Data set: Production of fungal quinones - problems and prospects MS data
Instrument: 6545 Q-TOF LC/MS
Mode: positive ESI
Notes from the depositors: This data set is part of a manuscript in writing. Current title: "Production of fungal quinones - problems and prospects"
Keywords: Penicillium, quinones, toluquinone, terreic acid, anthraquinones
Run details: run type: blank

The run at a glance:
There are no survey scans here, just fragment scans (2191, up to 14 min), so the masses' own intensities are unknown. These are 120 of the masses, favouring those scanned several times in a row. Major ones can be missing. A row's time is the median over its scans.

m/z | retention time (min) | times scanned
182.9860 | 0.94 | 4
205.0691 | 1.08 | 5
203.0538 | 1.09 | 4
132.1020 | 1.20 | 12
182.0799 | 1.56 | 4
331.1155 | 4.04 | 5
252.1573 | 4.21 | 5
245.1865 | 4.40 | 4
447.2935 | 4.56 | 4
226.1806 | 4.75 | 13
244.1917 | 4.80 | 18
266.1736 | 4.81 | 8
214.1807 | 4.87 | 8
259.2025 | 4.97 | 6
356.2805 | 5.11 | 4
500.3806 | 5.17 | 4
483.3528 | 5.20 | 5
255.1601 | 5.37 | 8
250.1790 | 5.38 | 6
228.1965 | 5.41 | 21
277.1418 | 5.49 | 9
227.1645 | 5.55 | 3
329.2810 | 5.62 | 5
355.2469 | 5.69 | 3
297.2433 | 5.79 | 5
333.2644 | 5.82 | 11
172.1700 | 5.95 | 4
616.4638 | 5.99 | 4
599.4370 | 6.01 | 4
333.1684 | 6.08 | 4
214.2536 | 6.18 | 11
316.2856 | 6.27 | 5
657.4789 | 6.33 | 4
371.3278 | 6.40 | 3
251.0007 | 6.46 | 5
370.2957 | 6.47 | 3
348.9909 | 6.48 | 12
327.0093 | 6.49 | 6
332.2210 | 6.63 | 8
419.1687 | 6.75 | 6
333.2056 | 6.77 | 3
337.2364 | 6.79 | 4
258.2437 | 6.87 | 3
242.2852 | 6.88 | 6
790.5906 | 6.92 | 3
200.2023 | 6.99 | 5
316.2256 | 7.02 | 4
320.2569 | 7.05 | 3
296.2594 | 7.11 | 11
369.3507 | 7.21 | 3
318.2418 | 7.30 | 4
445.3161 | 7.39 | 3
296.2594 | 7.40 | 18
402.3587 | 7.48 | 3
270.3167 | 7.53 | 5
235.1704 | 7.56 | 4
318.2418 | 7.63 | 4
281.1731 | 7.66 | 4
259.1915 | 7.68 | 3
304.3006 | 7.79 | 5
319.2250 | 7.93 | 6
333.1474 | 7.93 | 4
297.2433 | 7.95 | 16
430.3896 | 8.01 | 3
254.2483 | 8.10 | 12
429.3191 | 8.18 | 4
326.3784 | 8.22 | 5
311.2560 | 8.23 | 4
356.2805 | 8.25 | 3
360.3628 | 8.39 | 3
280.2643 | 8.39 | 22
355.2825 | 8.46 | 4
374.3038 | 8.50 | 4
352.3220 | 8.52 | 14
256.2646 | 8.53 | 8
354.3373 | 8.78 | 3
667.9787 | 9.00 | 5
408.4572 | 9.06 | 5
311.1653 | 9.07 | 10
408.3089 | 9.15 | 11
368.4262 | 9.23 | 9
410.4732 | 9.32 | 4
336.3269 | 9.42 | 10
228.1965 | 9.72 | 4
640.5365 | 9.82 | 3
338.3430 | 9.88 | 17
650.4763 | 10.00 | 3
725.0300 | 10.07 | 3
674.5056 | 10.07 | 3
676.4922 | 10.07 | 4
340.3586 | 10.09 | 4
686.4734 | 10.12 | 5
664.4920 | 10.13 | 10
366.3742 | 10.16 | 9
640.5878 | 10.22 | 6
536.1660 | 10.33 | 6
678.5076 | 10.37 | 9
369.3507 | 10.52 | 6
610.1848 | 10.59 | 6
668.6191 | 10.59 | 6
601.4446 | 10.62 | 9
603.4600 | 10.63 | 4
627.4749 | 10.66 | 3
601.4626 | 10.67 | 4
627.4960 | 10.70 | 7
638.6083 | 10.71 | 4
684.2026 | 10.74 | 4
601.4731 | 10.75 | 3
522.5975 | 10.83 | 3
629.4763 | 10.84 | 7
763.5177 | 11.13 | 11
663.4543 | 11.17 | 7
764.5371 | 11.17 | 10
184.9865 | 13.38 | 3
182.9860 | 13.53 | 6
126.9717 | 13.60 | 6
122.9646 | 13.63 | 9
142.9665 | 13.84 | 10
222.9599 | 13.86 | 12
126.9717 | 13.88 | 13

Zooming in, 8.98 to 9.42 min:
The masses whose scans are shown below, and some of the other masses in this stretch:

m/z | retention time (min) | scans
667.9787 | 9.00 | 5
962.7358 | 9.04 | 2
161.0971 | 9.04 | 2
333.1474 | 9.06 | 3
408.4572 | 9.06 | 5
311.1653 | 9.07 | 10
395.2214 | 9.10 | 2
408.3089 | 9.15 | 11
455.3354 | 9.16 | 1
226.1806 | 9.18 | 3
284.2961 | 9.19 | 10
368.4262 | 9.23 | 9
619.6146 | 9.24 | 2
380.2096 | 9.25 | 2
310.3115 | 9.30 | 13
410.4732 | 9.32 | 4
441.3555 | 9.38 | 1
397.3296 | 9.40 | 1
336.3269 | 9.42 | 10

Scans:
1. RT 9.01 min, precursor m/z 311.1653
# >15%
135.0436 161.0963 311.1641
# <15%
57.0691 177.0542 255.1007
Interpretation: Level 2: Avobenzone | C20H22O3 | [M+H]+ | COc1ccc(C(=O)CC(=O)c2ccc(C(C)(C)C)cc2)cc1.
Peak assignments: 135.0436 C8H7O2+ methylenedioxybenzyl or methoxybenzoyl | 161.0963 C11H13O+ (*C(=O)c1ccc(C(C)(C)C)cc1) | 177.0542 C10H9O3+ (*C(=O)CC(=O)c1ccc(OC)cc1) | 255.1007 C16H15O3+ (*c1ccc(C(=O)CC(=O)c2ccc(OC)cc2)cc1) | 311.1641 C20H23O3+ precursor

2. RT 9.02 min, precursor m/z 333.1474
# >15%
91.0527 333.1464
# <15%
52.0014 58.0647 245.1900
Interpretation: Comes out with scan 1, and the two masses fit one molecule, C20H22O3, as [M+H]+ there and [M+Na]+ here. The ion is then C20H22NaO3+.

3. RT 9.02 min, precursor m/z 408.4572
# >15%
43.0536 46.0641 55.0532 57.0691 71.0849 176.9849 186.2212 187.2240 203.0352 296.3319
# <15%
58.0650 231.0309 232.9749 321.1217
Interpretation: Fragments with one fitting formula: 71.0849 C5H11+, 58.0650 C3H8N+, 57.0691 C4H9+, 43.0536 C3H7+.

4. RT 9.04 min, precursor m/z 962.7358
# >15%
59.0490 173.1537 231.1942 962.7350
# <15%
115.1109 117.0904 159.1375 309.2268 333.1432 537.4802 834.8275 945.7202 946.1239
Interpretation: Fragments with one fitting formula: 173.1537 C10H21O2+, 159.1375 C9H19O2+, 59.0490 C3H7O+.

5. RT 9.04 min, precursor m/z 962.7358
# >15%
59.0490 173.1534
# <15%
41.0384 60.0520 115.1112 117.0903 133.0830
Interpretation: Fragments with one fitting formula: 173.1534 C10H21O2+, 115.1112 C7H15O+, 59.0490 C3H7O+, 41.0384 C3H5+.

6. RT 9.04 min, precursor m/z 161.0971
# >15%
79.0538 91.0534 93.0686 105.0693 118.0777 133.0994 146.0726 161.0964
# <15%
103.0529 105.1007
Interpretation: Ion formula C11H13O+; adduct and structure open. (p = 1.00).
Peak assignments: 79.0538 C6H7+ | 91.0534 C7H7+ | 93.0686 C7H9+ | 103.0529 C8H7+ | 105.0693 C8H9+ | 118.0777 C9H10+• | 146.0726 C10H10O+• | 161.0964 C11H13O+ precursor

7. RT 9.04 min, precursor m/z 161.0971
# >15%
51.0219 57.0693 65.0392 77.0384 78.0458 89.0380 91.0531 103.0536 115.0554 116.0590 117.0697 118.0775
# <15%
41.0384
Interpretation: Ion formula C11H13O+; adduct and structure open. (p = 1.00). Likely class: Benzene and substituted derivatives.
Peak assignments: 41.0384 C3H5+ | 51.0219 C4H3+ | 57.0693 C4H9+ | 65.0392 C5H5+ | 77.0384 C6H5+ | 78.0458 C6H6+• | 89.0380 C7H5+ | 91.0531 C7H7+ | 103.0536 C8H7+ | 117.0697 C9H9+ | 118.0775 C9H10+•

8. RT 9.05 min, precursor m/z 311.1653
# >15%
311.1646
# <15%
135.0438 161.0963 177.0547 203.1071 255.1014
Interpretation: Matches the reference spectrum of Avobenzone. Formula C20H22O3, ion [M+H]+, structure COc1ccc(C(=O)CC(=O)c2ccc(C(C)(C)C)cc2)cc1.
Peak assignments: 135.0438 C8H7O2+ methylenedioxybenzyl or methoxybenzoyl | 161.0963 C11H13O+ (*C(=O)c1ccc(C(C)(C)C)cc1) | 177.0547 C10H9O3+ (*C(=O)CC(=O)c1ccc(OC)cc1) | 255.1014 C16H15O3+ (*c1ccc(C(=O)CC(=O)c2ccc(OC)cc2)cc1) | 311.1646 C20H23O3+ precursor

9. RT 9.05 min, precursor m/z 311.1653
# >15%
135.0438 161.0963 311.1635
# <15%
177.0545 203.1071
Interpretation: Neutral formula C20H22O3 ([M+H]+); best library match Avobenzone, SMILES COc1ccc(C(=O)CC(=O)c2ccc(C(C)(C)C)cc2)cc1. A positional isomer or stereoisomer could give the same spectrum.
Peak assignments: 135.0438 C8H7O2+ methylenedioxybenzyl or methoxybenzoyl | 161.0963 C11H13O+ (*C(=O)c1ccc(C(C)(C)C)cc1) | 177.0545 C10H9O3+ (*C(=O)CC(=O)c1ccc(OC)cc1) | 311.1635 C20H23O3+ precursor

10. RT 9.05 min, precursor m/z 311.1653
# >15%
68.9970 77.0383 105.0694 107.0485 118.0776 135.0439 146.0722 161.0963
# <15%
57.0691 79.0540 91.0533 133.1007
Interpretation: Putatively Avobenzone (C20H22O3, [M+H]+): COc1ccc(C(=O)CC(=O)c2ccc(C(C)(C)C)cc2)cc1 Regioisomers cannot be ruled out by MS2.
Peak assignments: 57.0691 C4H9+ (*C(C)(C)C) | 68.9970 C3HO2+ | 77.0383 C6H5+ phenyl | 79.0540 C6H7+ | 91.0533 C7H7+ | 105.0694 C8H9+ | 107.0485 C7H7O+ (*c1ccc(OC)cc1) | 118.0776 C9H10+• | 133.1007 C10H13+ (*c1ccc(C(C)(C)C)cc1) | 135.0439 C8H7O2+ methylenedioxybenzyl or methoxybenzoyl | 146.0722 C10H10O+• | 161.0963 C11H13O+ (*C(=O)c1ccc(C(C)(C)C)cc1)

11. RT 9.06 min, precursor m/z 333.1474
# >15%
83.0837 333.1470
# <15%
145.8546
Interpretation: Comes out with scan 1, and the two masses fit one molecule, C20H22O3, as [M+H]+ there and [M+Na]+ here. So this ion is probably C20H22NaO3+.

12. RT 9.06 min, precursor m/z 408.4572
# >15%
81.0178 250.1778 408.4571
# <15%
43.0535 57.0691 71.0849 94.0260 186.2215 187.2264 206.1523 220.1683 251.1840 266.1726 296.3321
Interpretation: Ion formula C28H58N+; adduct and structure open. A better scan would help confirm this.

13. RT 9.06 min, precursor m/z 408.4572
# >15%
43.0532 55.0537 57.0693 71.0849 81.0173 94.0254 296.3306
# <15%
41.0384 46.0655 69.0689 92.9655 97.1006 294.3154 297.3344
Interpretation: Ion formula C28H58N+; adduct and structure open. (p = 0.94).
Peak assignments: 41.0384 C3H5+ | 43.0532 C3H7+ | 46.0655 C2H8N+ | 55.0537 C4H7+ | 57.0693 C4H9+ | 69.0689 C5H9+ | 71.0849 C5H11+ | 97.1006 C7H13+ | 294.3154 C20H40N+ | 296.3306 C20H42N+

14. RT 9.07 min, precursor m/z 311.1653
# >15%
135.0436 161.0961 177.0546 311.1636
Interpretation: C20H22O3, seen as [M+H]+. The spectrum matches Avobenzone, COc1ccc(C(=O)CC(=O)c2ccc(C(C)(C)C)cc2)cc1 (MSI level 2). No standard was run, so an isomer is possible.
Peak assignments: 135.0436 C8H7O2+ methylenedioxybenzyl or methoxybenzoyl | 161.0961 C11H13O+ (*C(=O)c1ccc(C(C)(C)C)cc1) | 177.0546 C10H9O3+ (*C(=O)CC(=O)c1ccc(OC)cc1) | 311.1636 C20H23O3+ precursor

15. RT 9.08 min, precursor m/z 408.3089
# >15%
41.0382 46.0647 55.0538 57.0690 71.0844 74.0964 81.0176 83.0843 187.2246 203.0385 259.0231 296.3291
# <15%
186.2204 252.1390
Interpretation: Fragments with one fitting formula: 74.0964 C4H12N+, 57.0690 C4H9+, 55.0538 C4H7+, 46.0647 C2H8N+, 41.0382 C3H5+.

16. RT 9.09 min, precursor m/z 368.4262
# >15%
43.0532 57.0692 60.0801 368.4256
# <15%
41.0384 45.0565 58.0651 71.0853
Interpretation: Ion formula C25H54N+; adduct and structure open. (p = 0.97).
Peak assignments: 41.0384 C3H5+ | 43.0532 C3H7+ | 57.0692 C4H9+ | 58.0651 C3H8N+ | 60.0801 C3H10N+ | 71.0853 C5H11+ | 368.4256 C25H54N+ precursor

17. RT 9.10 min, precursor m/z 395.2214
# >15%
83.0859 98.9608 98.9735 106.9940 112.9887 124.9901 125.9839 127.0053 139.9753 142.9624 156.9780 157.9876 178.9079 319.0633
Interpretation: Fragments with one fitting formula: 83.0859 C6H11+.

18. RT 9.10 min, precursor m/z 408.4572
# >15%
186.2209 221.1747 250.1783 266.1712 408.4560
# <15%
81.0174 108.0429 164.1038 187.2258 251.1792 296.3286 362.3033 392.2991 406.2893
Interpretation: Ion formula C28H58N+; adduct and structure open. A better scan would help confirm this.

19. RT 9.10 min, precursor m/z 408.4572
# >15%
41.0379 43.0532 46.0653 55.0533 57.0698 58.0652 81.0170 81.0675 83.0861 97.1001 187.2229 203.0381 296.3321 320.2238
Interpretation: Ion formula C28H58N+; adduct and structure open. A better scan would help confirm this. (p = 0.93).
Peak assignments: 41.0379 C3H5+ | 43.0532 C3H7+ | 46.0653 C2H8N+ | 55.0533 C4H7+ | 57.0698 C4H9+ | 58.0652 C3H8N+ | 83.0861 C6H11+ | 97.1001 C7H13+

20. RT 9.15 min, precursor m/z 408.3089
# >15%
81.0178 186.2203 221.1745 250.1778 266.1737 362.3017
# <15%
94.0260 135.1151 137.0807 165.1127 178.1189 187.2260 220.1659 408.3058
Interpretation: Losses from the precursor: CH2O2 to 362.3017.

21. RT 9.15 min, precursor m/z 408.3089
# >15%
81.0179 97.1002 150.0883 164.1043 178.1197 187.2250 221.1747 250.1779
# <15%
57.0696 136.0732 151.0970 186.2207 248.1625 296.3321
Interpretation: Fragments with one fitting formula: 97.1002 C7H13+, 57.0696 C4H9+.

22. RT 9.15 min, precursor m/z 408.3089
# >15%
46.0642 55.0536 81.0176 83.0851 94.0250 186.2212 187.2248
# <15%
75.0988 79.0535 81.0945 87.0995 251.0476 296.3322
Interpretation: Fragments with one fitting formula: 83.0851 C6H11+, 79.0535 C6H7+, 55.0536 C4H7+, 46.0642 C2H8N+.

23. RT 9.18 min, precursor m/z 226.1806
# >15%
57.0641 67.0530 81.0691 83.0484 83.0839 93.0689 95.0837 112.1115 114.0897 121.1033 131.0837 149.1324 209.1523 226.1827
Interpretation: Ion formula C13H24NO2+; adduct and structure open. (p = 0.96).
Peak assignments: 67.0530 C5H7+ | 81.0691 C6H9+ | 83.0484 C5H7O+ | 93.0689 C7H9+ | 112.1115 C7H14N+ | 149.1324 C11H17+ | 209.1523 C13H21O2+

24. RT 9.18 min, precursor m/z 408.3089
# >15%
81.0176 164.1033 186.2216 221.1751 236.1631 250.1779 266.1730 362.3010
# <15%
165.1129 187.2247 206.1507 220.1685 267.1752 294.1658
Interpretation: Losses from the precursor: CH2O2 to 362.3010. Fragments with one fitting formula: 165.1129 C8H13N4+.

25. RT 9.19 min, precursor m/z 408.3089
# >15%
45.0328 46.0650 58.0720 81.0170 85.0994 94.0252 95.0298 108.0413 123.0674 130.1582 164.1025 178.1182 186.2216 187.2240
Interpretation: Fragments with one fitting formula: 130.1582 C8H20N+, 46.0650 C2H8N+, 45.0328 C2H5O+.

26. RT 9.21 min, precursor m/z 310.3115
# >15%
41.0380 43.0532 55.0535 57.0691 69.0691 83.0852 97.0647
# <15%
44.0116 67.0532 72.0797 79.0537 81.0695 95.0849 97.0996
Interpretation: A weak lead: FA 20:1 amide, C20H39NO, [M+H]+. (p = 0.54).
Peak assignments: 41.0380 C3H5+ | 43.0532 C3H7+ | 55.0535 C4H7+ | 57.0691 C4H9+ | 67.0532 C5H7+ | 69.0691 C5H9+ | 72.0797 C4H10N+ | 79.0537 C6H7+ | 81.0695 C6H9+ | 83.0852 C6H11+ | 95.0849 C7H11+ | 97.0647 C6H9O+

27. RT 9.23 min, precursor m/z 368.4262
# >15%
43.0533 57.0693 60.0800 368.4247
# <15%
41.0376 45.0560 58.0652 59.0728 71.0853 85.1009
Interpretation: [M]+ of C25H54N; probably docosyl(trimethyl)azanium, CCCCCCCCCCCCCCCCCCCCCC[N+](C)(C)C or a near isomer. (p = 0.78).
Peak assignments: 41.0376 C3H5+ | 43.0533 C3H7+ | 57.0693 C4H9+ | 58.0652 C3H8N+ | 60.0800 C3H10N+ | 71.0853 C5H11+ | 85.1009 C6H13+ | 368.4247 C25H54N+ precursor

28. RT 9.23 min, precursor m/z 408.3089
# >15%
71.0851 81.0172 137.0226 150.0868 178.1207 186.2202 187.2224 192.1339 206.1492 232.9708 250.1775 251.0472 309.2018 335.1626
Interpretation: Fragments with one fitting formula: 71.0851 C5H11+.

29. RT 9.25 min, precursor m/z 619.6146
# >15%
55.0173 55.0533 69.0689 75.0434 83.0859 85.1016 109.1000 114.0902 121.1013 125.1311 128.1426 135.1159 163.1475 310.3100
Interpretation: Elutes with scan 26, and together they fit one molecule, C20H39NO, as [M+H]+ there and [2M+H]+ here. The ion is then C40H79N2O2+.
Peak assignments: 55.0173 C3H3O+ | 55.0533 C4H7+ | 69.0689 C5H9+ | 75.0434 C3H7O2+ | 83.0859 C6H11+ | 85.1016 C6H13+ | 109.1000 C8H13+ | 114.0902 C6H12NO+ | 121.1013 C9H13+ | 128.1426 C8H18N+ | 135.1159 C10H15+ | 163.1475 C12H19+ | 310.3100 C20H40NO+

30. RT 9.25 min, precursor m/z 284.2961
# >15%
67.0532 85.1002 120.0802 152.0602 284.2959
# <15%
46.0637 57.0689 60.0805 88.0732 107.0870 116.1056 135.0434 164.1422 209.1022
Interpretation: Formula candidates: C18H38NO+ 0.62. Top candidate: [M+H]+ of C18H37NO. Assuming C18H38NO+: fragments: 116.1056 C6H14NO+, 85.1002 C6H13+, 67.0532 C5H7+, 60.0805 C3H10N+, 57.0689 C4H9+.

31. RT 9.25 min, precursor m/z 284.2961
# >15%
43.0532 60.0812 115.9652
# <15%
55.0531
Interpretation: Likely formula C18H37NO ([M+H]+, ion C18H38NO+). (p = 0.75).
Peak assignments: 43.0532 C3H7+ | 55.0531 C4H7+ | 60.0812 C3H10N+

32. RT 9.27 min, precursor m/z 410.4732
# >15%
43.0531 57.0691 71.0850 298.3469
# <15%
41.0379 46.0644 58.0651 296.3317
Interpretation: Ion formula C28H60N+; adduct and structure open. (p = 0.99).
Peak assignments: 41.0379 C3H5+ | 43.0531 C3H7+ | 46.0644 C2H8N+ | 57.0691 C4H9+ | 58.0651 C3H8N+ | 71.0850 C5H11+ | 298.3469 C20H44N+

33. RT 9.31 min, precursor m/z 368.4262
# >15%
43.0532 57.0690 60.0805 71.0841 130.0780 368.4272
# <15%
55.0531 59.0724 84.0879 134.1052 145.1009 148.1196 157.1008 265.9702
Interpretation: [M]+ of C25H54N; a weak lead is docosyl(trimethyl)azanium, CCCCCCCCCCCCCCCCCCCCCC[N+](C)(C)C or something close to it. A better scan would help confirm this. (p = 0.63).
Peak assignments: 43.0532 C3H7+ | 55.0531 C4H7+ | 57.0690 C4H9+ | 60.0805 C3H10N+ | 368.4272 C25H54N+ precursor

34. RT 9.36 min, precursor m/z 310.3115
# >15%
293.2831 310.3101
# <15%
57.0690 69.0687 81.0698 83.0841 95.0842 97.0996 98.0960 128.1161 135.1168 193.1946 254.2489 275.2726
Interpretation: A weak lead: FA 20:1 amide, C20H39NO, [M+H]+. (p = 0.65).
Peak assignments: 57.0690 C4H9+ | 69.0687 C5H9+ | 81.0698 C6H9+ | 95.0842 C7H11+ | 98.0960 C6H12N+ | 135.1168 C10H15+ | 193.1946 C14H25+ | 275.2726 C20H35+ | 293.2831 C20H37O+ | 310.3101 C20H40NO+ precursor

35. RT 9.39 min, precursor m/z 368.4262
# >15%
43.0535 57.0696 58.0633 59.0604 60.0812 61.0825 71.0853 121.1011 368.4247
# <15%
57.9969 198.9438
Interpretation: [M]+ of C25H54N; a weak lead is docosyl(trimethyl)azanium, CCCCCCCCCCCCCCCCCCCCCC[N+](C)(C)C or something close to it. (p = 0.65).
Peak assignments: 43.0535 C3H7+ | 57.0696 C4H9+ | 60.0812 C3H10N+ | 71.0853 C5H11+ | 368.4247 C25H54N+ precursor

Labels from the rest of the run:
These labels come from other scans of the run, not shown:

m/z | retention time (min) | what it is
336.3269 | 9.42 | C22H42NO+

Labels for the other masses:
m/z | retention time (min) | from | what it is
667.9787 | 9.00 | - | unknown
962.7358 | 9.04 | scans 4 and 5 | unknown
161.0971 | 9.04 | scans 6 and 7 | C11H13O+
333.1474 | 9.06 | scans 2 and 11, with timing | probably [M+Na]+ of the molecule that gives 311.1653 (putatively Avobenzone)
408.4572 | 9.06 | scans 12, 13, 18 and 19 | probably C28H58N+
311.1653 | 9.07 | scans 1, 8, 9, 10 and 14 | putatively Avobenzone, C20H22O3 [M+H]+
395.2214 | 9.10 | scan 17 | unknown
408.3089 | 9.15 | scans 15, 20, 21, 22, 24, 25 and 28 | unknown
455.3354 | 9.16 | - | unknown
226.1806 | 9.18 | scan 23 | C13H24NO2+
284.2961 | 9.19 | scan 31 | probably C18H37NO [M+H]+
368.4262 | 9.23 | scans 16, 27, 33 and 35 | likely docosyl(trimethyl)azanium or an isomer, C25H54N [M]+, usually a lab contaminant
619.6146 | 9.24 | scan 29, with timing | probably [2M+H]+ of the molecule that gives 310.3115 (tentatively FA 20:1 amide)
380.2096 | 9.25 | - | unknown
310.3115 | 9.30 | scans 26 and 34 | tentatively FA 20:1 amide, C20H39NO [M+H]+
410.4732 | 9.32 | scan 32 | C28H60N+
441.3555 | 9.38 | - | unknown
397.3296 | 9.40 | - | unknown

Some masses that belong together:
- At 9.07 min, 2 masses probably come from one molecule, putatively Avobenzone (C20H22O3): 311.1653 [M+H]+ and 333.1474 [M+Na]+.
- At 9.30 min, 2 masses probably come from one molecule, tentatively FA 20:1 amide (C20H39NO): 310.3115 [M+H]+ and 619.6146 [2M+H]+.